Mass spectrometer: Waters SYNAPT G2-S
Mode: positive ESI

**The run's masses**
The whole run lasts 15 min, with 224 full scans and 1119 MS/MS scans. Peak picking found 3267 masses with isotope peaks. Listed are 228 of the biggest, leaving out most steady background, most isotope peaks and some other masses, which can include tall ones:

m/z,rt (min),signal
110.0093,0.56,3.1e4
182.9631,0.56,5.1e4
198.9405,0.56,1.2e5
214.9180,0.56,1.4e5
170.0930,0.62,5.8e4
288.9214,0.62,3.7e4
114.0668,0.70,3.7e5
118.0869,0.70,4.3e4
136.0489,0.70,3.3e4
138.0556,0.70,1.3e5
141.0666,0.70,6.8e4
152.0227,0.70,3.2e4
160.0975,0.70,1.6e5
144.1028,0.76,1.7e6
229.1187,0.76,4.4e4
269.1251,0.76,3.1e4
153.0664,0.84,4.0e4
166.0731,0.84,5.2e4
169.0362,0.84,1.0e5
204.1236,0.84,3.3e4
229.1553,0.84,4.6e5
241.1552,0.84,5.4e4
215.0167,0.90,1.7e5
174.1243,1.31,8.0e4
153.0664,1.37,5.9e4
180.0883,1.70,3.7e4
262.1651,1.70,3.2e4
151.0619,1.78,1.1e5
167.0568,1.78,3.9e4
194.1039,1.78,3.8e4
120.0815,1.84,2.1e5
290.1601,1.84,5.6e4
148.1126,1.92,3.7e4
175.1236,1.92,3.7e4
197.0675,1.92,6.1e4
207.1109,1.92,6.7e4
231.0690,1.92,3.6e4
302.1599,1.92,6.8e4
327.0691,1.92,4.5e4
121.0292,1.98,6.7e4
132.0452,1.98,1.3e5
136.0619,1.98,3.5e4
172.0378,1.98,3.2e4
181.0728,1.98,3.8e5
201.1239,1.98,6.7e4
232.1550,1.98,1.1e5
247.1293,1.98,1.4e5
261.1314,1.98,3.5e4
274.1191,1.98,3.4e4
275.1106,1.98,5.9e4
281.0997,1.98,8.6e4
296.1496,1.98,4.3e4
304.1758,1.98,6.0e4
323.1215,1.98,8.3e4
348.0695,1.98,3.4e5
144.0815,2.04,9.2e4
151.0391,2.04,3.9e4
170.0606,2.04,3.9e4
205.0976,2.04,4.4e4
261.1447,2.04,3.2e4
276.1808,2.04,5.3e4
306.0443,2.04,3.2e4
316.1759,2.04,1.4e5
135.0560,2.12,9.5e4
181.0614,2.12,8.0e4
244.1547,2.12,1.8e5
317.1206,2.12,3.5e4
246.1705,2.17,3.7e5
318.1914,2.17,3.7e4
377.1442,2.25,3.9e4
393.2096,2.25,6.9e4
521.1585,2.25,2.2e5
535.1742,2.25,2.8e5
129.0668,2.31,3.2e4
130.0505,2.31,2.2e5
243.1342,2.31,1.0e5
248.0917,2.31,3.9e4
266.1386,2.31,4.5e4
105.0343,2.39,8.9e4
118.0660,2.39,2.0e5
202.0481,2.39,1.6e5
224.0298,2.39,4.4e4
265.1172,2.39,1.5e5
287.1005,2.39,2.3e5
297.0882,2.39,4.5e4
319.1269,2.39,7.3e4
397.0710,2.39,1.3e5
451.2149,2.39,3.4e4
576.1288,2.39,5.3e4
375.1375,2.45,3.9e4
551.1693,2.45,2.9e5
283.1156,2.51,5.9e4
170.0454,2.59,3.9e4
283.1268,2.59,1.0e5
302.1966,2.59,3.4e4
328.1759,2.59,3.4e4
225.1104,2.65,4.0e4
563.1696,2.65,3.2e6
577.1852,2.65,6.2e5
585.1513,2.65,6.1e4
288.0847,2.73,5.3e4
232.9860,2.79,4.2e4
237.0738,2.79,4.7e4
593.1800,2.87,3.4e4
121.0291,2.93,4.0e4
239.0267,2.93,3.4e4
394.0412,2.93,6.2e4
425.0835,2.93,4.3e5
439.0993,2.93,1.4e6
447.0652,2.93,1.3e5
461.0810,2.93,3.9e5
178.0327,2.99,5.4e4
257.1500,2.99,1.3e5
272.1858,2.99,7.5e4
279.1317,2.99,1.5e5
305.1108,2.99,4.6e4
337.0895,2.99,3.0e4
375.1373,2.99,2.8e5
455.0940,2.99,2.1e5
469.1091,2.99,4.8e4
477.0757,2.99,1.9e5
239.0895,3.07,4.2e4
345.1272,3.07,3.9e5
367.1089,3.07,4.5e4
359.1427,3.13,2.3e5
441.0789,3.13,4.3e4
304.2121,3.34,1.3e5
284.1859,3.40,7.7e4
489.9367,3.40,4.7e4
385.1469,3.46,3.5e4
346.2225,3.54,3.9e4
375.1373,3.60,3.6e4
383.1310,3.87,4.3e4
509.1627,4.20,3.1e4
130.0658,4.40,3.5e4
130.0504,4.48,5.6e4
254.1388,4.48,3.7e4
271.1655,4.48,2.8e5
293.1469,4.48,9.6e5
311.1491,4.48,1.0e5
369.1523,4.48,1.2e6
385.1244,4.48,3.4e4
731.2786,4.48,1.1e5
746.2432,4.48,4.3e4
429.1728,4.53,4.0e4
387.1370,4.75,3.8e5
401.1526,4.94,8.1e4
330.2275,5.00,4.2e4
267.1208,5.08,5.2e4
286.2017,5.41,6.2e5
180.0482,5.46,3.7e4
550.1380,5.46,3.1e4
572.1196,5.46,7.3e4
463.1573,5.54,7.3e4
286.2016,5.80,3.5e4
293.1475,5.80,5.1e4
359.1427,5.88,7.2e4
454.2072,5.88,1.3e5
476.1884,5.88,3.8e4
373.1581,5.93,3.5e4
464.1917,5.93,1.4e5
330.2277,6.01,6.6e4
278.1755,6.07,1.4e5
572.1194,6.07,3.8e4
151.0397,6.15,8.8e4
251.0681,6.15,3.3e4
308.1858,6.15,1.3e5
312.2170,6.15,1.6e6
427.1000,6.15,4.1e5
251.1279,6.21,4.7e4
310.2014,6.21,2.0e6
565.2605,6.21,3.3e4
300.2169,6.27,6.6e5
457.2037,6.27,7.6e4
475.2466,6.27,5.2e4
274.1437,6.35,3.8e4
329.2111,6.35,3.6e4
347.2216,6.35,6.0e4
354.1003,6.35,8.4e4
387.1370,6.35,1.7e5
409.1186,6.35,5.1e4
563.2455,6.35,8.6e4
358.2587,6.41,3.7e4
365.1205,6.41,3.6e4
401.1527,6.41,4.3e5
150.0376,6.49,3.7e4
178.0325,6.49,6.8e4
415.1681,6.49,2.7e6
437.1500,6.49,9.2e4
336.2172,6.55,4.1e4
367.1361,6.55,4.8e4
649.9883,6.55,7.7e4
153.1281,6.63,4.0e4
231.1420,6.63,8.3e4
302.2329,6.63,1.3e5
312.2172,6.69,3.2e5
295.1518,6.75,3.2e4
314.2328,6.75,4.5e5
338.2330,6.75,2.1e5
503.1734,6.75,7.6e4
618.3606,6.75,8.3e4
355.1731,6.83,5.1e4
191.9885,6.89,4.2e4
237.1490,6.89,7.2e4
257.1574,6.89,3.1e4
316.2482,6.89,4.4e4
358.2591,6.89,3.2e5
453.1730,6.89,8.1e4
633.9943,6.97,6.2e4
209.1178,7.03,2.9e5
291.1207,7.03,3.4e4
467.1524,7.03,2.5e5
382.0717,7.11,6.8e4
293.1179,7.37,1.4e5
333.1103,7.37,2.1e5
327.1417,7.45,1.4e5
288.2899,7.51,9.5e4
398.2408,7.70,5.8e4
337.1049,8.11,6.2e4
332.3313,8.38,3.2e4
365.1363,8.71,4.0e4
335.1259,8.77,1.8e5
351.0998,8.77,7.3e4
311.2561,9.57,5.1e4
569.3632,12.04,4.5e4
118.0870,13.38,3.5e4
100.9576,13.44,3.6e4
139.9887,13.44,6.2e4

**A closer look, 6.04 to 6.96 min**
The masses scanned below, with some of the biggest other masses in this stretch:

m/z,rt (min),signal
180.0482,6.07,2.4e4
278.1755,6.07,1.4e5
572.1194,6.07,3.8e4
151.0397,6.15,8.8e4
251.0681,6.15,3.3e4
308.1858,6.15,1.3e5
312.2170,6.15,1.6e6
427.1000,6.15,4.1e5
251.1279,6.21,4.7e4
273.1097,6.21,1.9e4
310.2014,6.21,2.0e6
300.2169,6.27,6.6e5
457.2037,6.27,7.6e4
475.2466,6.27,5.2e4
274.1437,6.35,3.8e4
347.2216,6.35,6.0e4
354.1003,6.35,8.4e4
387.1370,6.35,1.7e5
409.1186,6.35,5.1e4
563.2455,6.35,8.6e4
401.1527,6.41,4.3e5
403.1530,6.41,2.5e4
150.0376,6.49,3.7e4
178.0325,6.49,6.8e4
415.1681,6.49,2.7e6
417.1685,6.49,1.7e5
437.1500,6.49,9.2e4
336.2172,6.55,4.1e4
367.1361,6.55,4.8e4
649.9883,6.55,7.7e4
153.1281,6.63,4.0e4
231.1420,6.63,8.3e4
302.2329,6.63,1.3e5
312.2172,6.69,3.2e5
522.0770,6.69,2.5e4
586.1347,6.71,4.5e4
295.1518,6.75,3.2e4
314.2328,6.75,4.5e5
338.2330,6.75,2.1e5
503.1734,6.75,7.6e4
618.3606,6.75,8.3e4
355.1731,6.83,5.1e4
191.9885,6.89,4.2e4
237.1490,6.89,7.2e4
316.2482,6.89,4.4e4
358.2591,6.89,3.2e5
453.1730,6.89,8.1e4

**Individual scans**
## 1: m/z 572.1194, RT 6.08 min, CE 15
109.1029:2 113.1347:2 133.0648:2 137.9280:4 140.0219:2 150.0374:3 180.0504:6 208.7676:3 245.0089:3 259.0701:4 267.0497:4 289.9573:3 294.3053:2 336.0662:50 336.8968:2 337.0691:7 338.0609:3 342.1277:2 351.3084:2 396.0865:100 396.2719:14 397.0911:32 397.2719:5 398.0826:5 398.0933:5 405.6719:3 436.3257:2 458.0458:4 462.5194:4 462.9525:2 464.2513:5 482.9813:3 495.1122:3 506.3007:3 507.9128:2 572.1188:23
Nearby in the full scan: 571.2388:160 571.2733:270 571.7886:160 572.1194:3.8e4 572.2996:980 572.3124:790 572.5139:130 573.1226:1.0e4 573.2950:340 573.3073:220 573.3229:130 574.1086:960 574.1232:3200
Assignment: Mass differences fit C6H8O6 to 396.0865. Tentative formulas, best first: C30H22NO11+ 0.22.

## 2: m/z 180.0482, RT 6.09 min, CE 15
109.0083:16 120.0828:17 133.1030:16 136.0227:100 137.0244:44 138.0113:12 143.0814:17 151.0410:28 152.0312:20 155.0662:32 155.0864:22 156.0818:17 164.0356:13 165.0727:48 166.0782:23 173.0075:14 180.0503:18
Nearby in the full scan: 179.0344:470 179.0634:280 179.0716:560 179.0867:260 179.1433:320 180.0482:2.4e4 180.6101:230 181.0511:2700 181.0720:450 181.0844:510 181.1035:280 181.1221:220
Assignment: No annotation.

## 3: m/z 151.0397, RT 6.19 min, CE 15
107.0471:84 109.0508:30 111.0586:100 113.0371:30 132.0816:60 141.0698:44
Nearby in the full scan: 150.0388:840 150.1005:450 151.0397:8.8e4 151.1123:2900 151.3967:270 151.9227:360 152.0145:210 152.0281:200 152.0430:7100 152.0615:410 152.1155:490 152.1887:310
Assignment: Composition C8H7O3+; not identified further. May be an in-source fragment. Some main peaks are unassigned, so the spectrum may be mixed.

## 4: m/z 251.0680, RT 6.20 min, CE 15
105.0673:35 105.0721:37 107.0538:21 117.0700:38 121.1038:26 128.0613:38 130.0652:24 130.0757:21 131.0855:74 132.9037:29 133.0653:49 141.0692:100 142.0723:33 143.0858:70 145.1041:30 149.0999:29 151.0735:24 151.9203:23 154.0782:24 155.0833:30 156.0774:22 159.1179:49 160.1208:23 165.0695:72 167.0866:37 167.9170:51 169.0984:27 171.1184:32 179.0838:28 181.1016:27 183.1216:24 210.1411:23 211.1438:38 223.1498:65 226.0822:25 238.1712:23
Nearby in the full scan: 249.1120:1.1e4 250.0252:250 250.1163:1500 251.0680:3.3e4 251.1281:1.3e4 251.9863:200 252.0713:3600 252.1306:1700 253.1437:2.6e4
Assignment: Composition C14H12NaO3+; not identified further. This ion alone may not settle the call. Some main peaks are unassigned, so the spectrum may be mixed.

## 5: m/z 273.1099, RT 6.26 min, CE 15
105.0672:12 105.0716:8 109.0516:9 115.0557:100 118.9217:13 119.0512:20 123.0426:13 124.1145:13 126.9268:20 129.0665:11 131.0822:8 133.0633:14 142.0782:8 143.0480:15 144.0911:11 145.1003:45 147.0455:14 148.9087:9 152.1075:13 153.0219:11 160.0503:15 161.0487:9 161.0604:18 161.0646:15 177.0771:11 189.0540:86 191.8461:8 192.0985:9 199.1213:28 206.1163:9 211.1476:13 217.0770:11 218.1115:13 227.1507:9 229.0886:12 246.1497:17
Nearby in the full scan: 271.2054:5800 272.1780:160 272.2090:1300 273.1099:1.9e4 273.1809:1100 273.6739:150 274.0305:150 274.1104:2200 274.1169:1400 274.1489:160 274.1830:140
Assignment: Composition C14H18NaO4+; not identified further. This ion alone may not settle the call.
Peaks: 115.0557 C9H7+; 123.0426 C5H8NaO2+; 133.0633 C7H10NaO+; 145.1003 C11H13+; 147.0455 C9H7O2+; 161.0604 C10H9O2+

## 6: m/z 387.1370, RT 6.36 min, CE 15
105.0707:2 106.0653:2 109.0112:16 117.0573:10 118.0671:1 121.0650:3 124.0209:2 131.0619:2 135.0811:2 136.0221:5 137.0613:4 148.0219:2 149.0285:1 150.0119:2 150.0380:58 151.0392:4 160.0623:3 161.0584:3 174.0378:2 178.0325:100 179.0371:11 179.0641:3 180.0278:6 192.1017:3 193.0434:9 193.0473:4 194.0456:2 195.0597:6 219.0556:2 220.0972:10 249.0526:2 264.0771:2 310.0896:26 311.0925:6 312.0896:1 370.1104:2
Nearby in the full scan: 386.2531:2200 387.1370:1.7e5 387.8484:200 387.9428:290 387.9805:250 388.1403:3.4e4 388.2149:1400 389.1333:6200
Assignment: [M+H]+ of C20H22N2O4S; best candidate, uncertain: COc1ccc(C2Sc3ccccc3N(CCN)C(=O)C2OC(C)=O)cc1.
Possible structures for C20H22N2O4S [M+H]+ (probability): COc1ccc(C2Sc3ccccc3N(CCN)C(=O)C2OC(C)=O)cc1 0.66; something else 0.34
Peaks: 109.0112 C6H5S+; 136.0221 C7H6NS+; 137.0613 C8H9O2+; 150.0380 C8H8NS+; 178.0325 C9H8NOS+; 180.0278 C8H6NO4+; 193.0434 C9H9N2OS+; 195.0597 C9H11N2OS+; 220.0972 C12H14NO3+; 310.0896 C18H16NO2S+ (loss of C2H7NO2)

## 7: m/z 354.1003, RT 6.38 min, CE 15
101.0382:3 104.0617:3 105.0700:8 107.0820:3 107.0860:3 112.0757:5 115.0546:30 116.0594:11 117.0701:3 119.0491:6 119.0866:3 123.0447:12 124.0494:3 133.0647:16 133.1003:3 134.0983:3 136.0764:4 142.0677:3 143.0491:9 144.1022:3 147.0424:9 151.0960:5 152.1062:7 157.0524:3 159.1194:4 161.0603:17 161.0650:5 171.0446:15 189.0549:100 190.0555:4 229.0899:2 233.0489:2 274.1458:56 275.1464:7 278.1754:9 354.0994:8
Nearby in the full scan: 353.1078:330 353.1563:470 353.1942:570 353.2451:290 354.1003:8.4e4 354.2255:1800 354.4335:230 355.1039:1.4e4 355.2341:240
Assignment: C16H20NO6S+; most likely C16H19NO6S as [M+H]+. No structure assigned.
Possible structures for C16H19NO6S [M+H]+ (probability): O=C(C=CC=Cc1ccc(O)c(OS(=O)(=O)O)c1)N1CCCCC1 (in silico) 0.08; O=C(C=CC=Cc1ccc(OS(=O)(=O)O)c(O)c1)N1CCCCC1 (in silico) 0.07; something else 0.85
Peaks: 105.0700 C8H9+; 112.0757 C6H10NO+; 115.0546 C9H7+; 119.0491 C8H7O+; 123.0447 C7H7O2+; 133.0647 C9H9O+; 136.0764 C8H10NO+; 143.0491 C10H7O+; 151.0960 C6H15O4+; 152.1062 C9H14NO+; 161.0603 C10H9O2+; 171.0446 C11H7O2+; 189.0549 C11H9O3+; 274.1458 C16H20NO3+ (loss of SO3); 354.0994 C16H20NO6S+ precursor

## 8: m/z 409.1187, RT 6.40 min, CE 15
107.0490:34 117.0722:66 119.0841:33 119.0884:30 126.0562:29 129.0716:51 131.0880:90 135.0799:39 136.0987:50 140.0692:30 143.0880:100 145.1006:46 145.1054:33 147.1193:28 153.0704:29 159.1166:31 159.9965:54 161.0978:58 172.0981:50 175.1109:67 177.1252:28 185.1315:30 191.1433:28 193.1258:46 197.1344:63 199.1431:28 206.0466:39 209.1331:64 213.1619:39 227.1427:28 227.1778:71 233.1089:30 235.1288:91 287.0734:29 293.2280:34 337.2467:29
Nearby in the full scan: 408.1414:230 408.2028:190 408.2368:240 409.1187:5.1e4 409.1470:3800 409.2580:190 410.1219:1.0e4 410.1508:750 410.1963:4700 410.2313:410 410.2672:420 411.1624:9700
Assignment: Appears at about the same time as scan 6, and together they fit one molecule, C20H22N2O4S, as [M+H]+ there and [M+Na]+ here. [M+Na]+ of C20H22N2O4S; best candidate, uncertain: COc1ccc(C2Sc3ccccc3N(CCN)C(=O)C2OC(C)=O)cc1. Class: Benzothiazepines. This ion alone may not settle the call.
Peaks: 107.0490 C7H7O+; 117.0722 C6H13S+; 119.0884 C6H15S+; 126.0562 C6H8NO2+; 131.0880 C7H15S+; 135.0799 C9H11O+; 140.0692 C5H11NNaO2+; 143.0880 C8H15S+; 145.1006 C11H13+; 145.1054 C8H17S+; 159.1166 C12H15+; 172.0981 C8H14NO3+; 191.1433 C13H19O+

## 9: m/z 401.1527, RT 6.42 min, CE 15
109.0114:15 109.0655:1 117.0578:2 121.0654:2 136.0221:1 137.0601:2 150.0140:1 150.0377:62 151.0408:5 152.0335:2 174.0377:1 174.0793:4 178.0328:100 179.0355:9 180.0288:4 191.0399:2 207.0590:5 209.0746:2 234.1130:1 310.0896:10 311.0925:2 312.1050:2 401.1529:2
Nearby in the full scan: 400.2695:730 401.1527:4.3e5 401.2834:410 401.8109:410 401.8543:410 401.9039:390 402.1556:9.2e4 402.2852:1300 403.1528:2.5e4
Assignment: [M+H]+ of C21H24N2O4S; best candidate, uncertain: N-Desmethyl Diltiazem, CNCCN1C(=O)C(OC(C)=O)C(c2ccc(OC)cc2)Sc2ccccc21.
Possible structures for C21H24N2O4S [M+H]+ (probability): N-Desmethyl Diltiazem, CNCCN1C(=O)C(OC(C)=O)C(c2ccc(OC)cc2)Sc2ccccc21 0.63; CC(=O)OC1C(=O)N(CCN(C)C)c2ccccc2SC1c1ccc(O)cc1 0.03; COc1ccc(C2Sc3ccccc3N(CCN(C)C)C(=O)C2OC=O)cc1 0.03; something else 0.31
Peaks: 109.0114 C6H5S+; 150.0377 C8H8NS+; 178.0328 C9H8NOS+; 207.0590 C10H11N2OS+; 310.0896 C18H16NO2S+ (loss of C3H9NO2); 401.1529 C21H25N2O4S+ precursor

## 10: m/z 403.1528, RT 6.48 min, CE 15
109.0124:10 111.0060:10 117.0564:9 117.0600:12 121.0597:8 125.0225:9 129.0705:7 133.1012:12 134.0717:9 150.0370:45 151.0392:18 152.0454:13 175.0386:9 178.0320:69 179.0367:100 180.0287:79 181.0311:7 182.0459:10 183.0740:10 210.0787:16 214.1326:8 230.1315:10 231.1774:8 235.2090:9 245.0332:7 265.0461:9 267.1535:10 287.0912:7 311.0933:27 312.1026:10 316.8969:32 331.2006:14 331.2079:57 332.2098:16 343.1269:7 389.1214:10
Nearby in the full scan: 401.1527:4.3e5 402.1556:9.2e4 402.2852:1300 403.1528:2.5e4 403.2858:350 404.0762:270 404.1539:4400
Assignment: Low-mass fragments fit 133.1012 C10H13+, 129.0705 C10H9+. Tentative formulas, best first: C17H27N2O7S+ 0.08.

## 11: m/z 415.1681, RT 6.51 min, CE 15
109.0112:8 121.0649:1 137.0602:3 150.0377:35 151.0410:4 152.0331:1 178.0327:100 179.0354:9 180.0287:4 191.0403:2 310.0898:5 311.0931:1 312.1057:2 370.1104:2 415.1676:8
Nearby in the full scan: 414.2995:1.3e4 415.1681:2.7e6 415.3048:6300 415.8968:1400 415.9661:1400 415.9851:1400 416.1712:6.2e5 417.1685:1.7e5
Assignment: [M+H]+, C22H26N2O4S, COc1ccc(C2Sc3ccccc3N(CCN(C)C)C(=O)C2OC(C)=O)cc1, Diltiazem [level 2].
Peaks: 109.0112 C6H5S+; 121.0649 C8H9O+; 137.0602 C8H9O2+; 150.0377 C8H8NS+; 152.0331 C7H6NO3+; 178.0327 C9H8NOS+; 180.0287 C8H6NO4+; 310.0898 C18H16NO2S+; 312.1057 C18H18NO2S+; 370.1104 C20H20NO4S+ (loss of C2H7N); 415.1676 C22H27N2O4S+ precursor

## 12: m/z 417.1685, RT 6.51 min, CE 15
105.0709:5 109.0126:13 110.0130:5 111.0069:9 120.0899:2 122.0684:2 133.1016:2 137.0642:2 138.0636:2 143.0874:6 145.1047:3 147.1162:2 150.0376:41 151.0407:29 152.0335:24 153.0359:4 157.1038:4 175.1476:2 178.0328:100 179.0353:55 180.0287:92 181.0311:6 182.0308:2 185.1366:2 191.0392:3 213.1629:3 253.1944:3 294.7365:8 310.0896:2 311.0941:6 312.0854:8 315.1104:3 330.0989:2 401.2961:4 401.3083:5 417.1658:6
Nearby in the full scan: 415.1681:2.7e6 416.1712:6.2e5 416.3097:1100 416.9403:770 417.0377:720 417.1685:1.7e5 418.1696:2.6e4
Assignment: Tentative formulas, best first: C18H29N2O7S+ 0.14.

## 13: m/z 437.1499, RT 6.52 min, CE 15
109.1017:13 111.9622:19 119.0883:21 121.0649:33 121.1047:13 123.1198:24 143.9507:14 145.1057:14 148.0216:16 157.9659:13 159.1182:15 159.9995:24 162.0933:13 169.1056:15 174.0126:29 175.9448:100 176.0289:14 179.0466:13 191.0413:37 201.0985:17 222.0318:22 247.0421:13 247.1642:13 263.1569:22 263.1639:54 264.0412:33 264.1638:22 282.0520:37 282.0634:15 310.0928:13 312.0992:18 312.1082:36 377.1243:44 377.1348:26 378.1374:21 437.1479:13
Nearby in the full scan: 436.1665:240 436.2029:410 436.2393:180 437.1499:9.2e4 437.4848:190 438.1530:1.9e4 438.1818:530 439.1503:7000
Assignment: Appears at about the same time as scan 11, and the two masses fit one molecule, C22H26N2O4S, as [M+H]+ there and [M+Na]+ here. That would make the ion C22H26N2NaO4S+.
Peaks: 109.1017 C8H13+; 119.0883 C6H15S+; 121.0649 C8H9O+; 145.1057 C8H17S+; 148.0216 C8H6NS+; 159.1182 C12H15+; 169.1056 C10H17S+; 191.0413 C7H8N2NaO3+; 201.0985 C10H14N2NaO+; 377.1348 C22H21N2O2S+; 437.1479 C22H26N2NaO4S+ precursor

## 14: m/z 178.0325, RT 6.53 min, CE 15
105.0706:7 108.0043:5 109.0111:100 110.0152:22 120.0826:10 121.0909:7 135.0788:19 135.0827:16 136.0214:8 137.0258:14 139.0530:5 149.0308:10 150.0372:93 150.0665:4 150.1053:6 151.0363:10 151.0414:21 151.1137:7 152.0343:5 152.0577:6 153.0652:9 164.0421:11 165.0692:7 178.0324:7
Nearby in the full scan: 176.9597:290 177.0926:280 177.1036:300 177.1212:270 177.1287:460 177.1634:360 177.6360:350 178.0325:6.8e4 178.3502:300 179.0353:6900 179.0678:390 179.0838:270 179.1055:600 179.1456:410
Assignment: Elutes with scan 11, whose fragments include this mass, so it may be a piece broken off in the ion source. Going by this scan only: Tentative composition C9H8NOS+.
Possible structures for C9H7NOS [M+H]+ (probability): 2-methyl-1,3-benzothiazole-5-carbaldehyde, Cc1nc2cc(C=O)ccc2s1 0.13; 5H-1,2-benzothiazine-4-carbaldehyde, O=CC1=C2CC=CC=C2SN=C1 0.05; something else 0.82
Peaks: 109.0111 C6H5S+ (loss of C3H3NO); 136.0214 C7H6NS+ (loss of C2H2O); 150.0372 C8H8NS+ (loss of CO); 178.0324 C9H8NOS+ precursor

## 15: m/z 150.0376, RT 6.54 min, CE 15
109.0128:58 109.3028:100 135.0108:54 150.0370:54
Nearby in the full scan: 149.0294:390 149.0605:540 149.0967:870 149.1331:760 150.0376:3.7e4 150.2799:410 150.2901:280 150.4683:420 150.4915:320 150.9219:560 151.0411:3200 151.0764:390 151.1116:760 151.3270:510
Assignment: Comes out with scan 11, which has this ion among its fragments, so it may be a piece formed before the scan. Without that clue: Tentative composition C8H8NS+. May be an in-source fragment. Some main peaks are unassigned, so the spectrum may be mixed.

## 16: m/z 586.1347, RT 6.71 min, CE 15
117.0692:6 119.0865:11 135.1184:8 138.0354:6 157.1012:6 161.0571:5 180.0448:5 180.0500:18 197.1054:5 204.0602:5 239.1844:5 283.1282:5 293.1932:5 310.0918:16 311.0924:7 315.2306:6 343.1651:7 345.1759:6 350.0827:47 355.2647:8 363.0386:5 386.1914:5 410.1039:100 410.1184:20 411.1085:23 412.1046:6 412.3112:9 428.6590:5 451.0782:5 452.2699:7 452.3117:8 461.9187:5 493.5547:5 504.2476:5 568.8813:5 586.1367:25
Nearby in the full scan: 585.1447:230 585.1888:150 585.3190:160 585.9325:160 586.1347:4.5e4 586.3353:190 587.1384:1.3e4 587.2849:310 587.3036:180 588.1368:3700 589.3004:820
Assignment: Mass differences fit C6H8O6 to 410.1039. Low-mass fragments fit 157.1012 C12H13+, 119.0865 C9H11+.

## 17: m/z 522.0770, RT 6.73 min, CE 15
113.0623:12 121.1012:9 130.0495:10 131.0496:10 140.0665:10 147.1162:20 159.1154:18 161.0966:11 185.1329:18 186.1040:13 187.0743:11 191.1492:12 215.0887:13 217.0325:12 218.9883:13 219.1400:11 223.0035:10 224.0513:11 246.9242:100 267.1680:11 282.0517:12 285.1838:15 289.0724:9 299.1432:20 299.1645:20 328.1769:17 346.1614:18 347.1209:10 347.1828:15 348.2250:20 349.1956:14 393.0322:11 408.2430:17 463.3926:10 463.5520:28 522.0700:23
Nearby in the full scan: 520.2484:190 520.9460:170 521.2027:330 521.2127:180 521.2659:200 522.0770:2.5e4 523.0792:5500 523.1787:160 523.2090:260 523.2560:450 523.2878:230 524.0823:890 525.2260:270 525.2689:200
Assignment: Mass differences fit C5H7NO3 to 393.0322. Low-mass fragments fit 121.1012 C9H13+.

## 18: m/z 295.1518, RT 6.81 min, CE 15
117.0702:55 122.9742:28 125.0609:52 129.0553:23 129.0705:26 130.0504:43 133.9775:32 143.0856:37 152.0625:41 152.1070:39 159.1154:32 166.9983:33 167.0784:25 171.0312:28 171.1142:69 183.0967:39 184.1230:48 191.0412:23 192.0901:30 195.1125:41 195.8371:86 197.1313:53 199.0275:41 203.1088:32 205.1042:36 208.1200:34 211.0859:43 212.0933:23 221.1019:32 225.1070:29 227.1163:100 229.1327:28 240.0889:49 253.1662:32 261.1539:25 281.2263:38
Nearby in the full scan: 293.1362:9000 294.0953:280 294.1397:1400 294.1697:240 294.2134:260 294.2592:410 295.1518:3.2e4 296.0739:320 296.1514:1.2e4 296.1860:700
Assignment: Low-mass fragments fit 143.0856 C11H11+, 130.0504 C5H8NO3+, 129.0705 C10H9+, 125.0609 C7H9O2+, 117.0702 C9H9+.

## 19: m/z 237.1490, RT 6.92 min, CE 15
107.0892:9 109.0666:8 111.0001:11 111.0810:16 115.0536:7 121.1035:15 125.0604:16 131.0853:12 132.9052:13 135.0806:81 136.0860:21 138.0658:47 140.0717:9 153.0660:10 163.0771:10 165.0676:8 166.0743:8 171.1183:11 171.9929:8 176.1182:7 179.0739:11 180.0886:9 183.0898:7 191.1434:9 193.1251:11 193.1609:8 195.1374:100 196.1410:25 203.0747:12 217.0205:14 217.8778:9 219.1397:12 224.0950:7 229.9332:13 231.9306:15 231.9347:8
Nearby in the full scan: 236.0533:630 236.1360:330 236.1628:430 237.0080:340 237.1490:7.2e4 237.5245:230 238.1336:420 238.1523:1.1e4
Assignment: Composition C14H21O3+; not identified further.
Possible structures for C14H20O3 [M+H]+ (probability): Terrefuranone, CCC=CC=CC1(C)OC(CC(C)O)=CC1=O 0.14; (5-methoxy-2,3-dimethyl-6-propylphenyl) acetate, CCCc1c(OC)cc(C)c(C)c1OC(C)=O 0.06; something else 0.80
Peaks: 111.0810 C7H11O+; 115.0536 C9H7+; 125.0604 C7H9O2+; 131.0853 C10H11+; 135.0806 C9H11O+; 171.1183 C13H15+; 191.1434 C13H19O+ (loss of CH2O2); 195.1374 C12H19O2+ (loss of C2H2O); 219.1397 C14H19O2+ (loss of H2O)

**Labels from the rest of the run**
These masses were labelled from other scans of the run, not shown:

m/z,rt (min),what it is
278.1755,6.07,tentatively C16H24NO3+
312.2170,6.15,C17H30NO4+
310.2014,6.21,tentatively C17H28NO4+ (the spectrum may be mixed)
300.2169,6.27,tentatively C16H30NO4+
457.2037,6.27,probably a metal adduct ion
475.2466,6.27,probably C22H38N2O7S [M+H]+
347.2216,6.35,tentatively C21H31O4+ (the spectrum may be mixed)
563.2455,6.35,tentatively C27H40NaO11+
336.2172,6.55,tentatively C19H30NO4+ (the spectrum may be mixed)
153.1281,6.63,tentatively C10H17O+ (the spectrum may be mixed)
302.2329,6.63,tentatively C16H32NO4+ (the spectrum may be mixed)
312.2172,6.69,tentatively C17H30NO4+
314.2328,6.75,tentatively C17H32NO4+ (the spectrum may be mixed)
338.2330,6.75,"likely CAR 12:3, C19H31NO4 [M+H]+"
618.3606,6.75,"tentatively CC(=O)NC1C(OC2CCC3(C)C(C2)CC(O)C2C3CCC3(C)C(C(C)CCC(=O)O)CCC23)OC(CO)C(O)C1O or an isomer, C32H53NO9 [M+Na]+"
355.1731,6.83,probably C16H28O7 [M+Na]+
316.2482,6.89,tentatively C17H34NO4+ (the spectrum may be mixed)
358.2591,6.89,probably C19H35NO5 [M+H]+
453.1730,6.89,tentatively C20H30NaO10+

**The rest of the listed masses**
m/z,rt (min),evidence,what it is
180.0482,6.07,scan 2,unknown
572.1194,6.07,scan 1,unknown
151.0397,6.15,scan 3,probably C8H7O3+ (the spectrum may be mixed)
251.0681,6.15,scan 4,probably C14H12NaO3+ (the spectrum may be mixed)
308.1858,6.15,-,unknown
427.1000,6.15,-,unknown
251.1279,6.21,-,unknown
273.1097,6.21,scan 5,probably C14H18NaO4+
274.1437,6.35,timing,probably an in-source fragment of the molecule that gives 354.1003 (C16H19NO6S)
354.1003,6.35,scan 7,probably C16H19NO6S [M+H]+
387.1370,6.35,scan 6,"tentatively COc1ccc(C2Sc3ccccc3N(CCN)C(=O)C2OC(C)=O)cc1, C20H22N2O4S [M+H]+"
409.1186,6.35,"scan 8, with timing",probably [M+Na]+ of the molecule that gives 387.1370 (tentatively COc1ccc(C2Sc3ccccc3N(CCN)C(=O)C2OC(C)=O)cc1)
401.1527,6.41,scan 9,"tentatively N-Desmethyl Diltiazem, C21H24N2O4S [M+H]+"
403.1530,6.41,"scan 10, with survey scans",probably an isotope peak of 401.1527
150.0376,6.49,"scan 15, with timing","C8H8NS+, probably an in-source fragment of the molecule that gives 415.1681 (putatively Diltiazem)"
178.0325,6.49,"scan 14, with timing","C9H8NOS+, probably an in-source fragment of the molecule that gives 415.1681 (putatively Diltiazem)"
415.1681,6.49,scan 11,"putatively Diltiazem, C22H26N2O4S [M+H]+"
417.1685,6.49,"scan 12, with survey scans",probably an isotope peak of 415.1681
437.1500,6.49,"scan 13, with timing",probably [M+Na]+ of the molecule that gives 415.1681 (putatively Diltiazem)
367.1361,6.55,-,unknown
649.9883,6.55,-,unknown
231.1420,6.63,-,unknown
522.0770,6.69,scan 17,unknown
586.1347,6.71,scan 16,unknown
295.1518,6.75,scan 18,unknown
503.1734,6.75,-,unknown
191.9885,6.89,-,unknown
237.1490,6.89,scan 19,C14H21O3+

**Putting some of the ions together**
- At 6.35 min, 2 masses probably come from one molecule, tentatively COc1ccc(C2Sc3ccccc3N(CCN)C(=O)C2OC(C)=O)cc1 (C20H22N2O4S): 387.1370 [M+H]+ and 409.1186 [M+Na]+.
- At 6.35 min, 2 masses probably come from one molecule, C16H19NO6S: 354.1003 [M+H]+ and 274.1437 fragment.
- At 6.49 min, 4 masses probably come from one molecule, putatively Diltiazem (C22H26N2O4S): 415.1681 [M+H]+, 437.1500 [M+Na]+, 150.0376 fragment and 178.0325 fragment.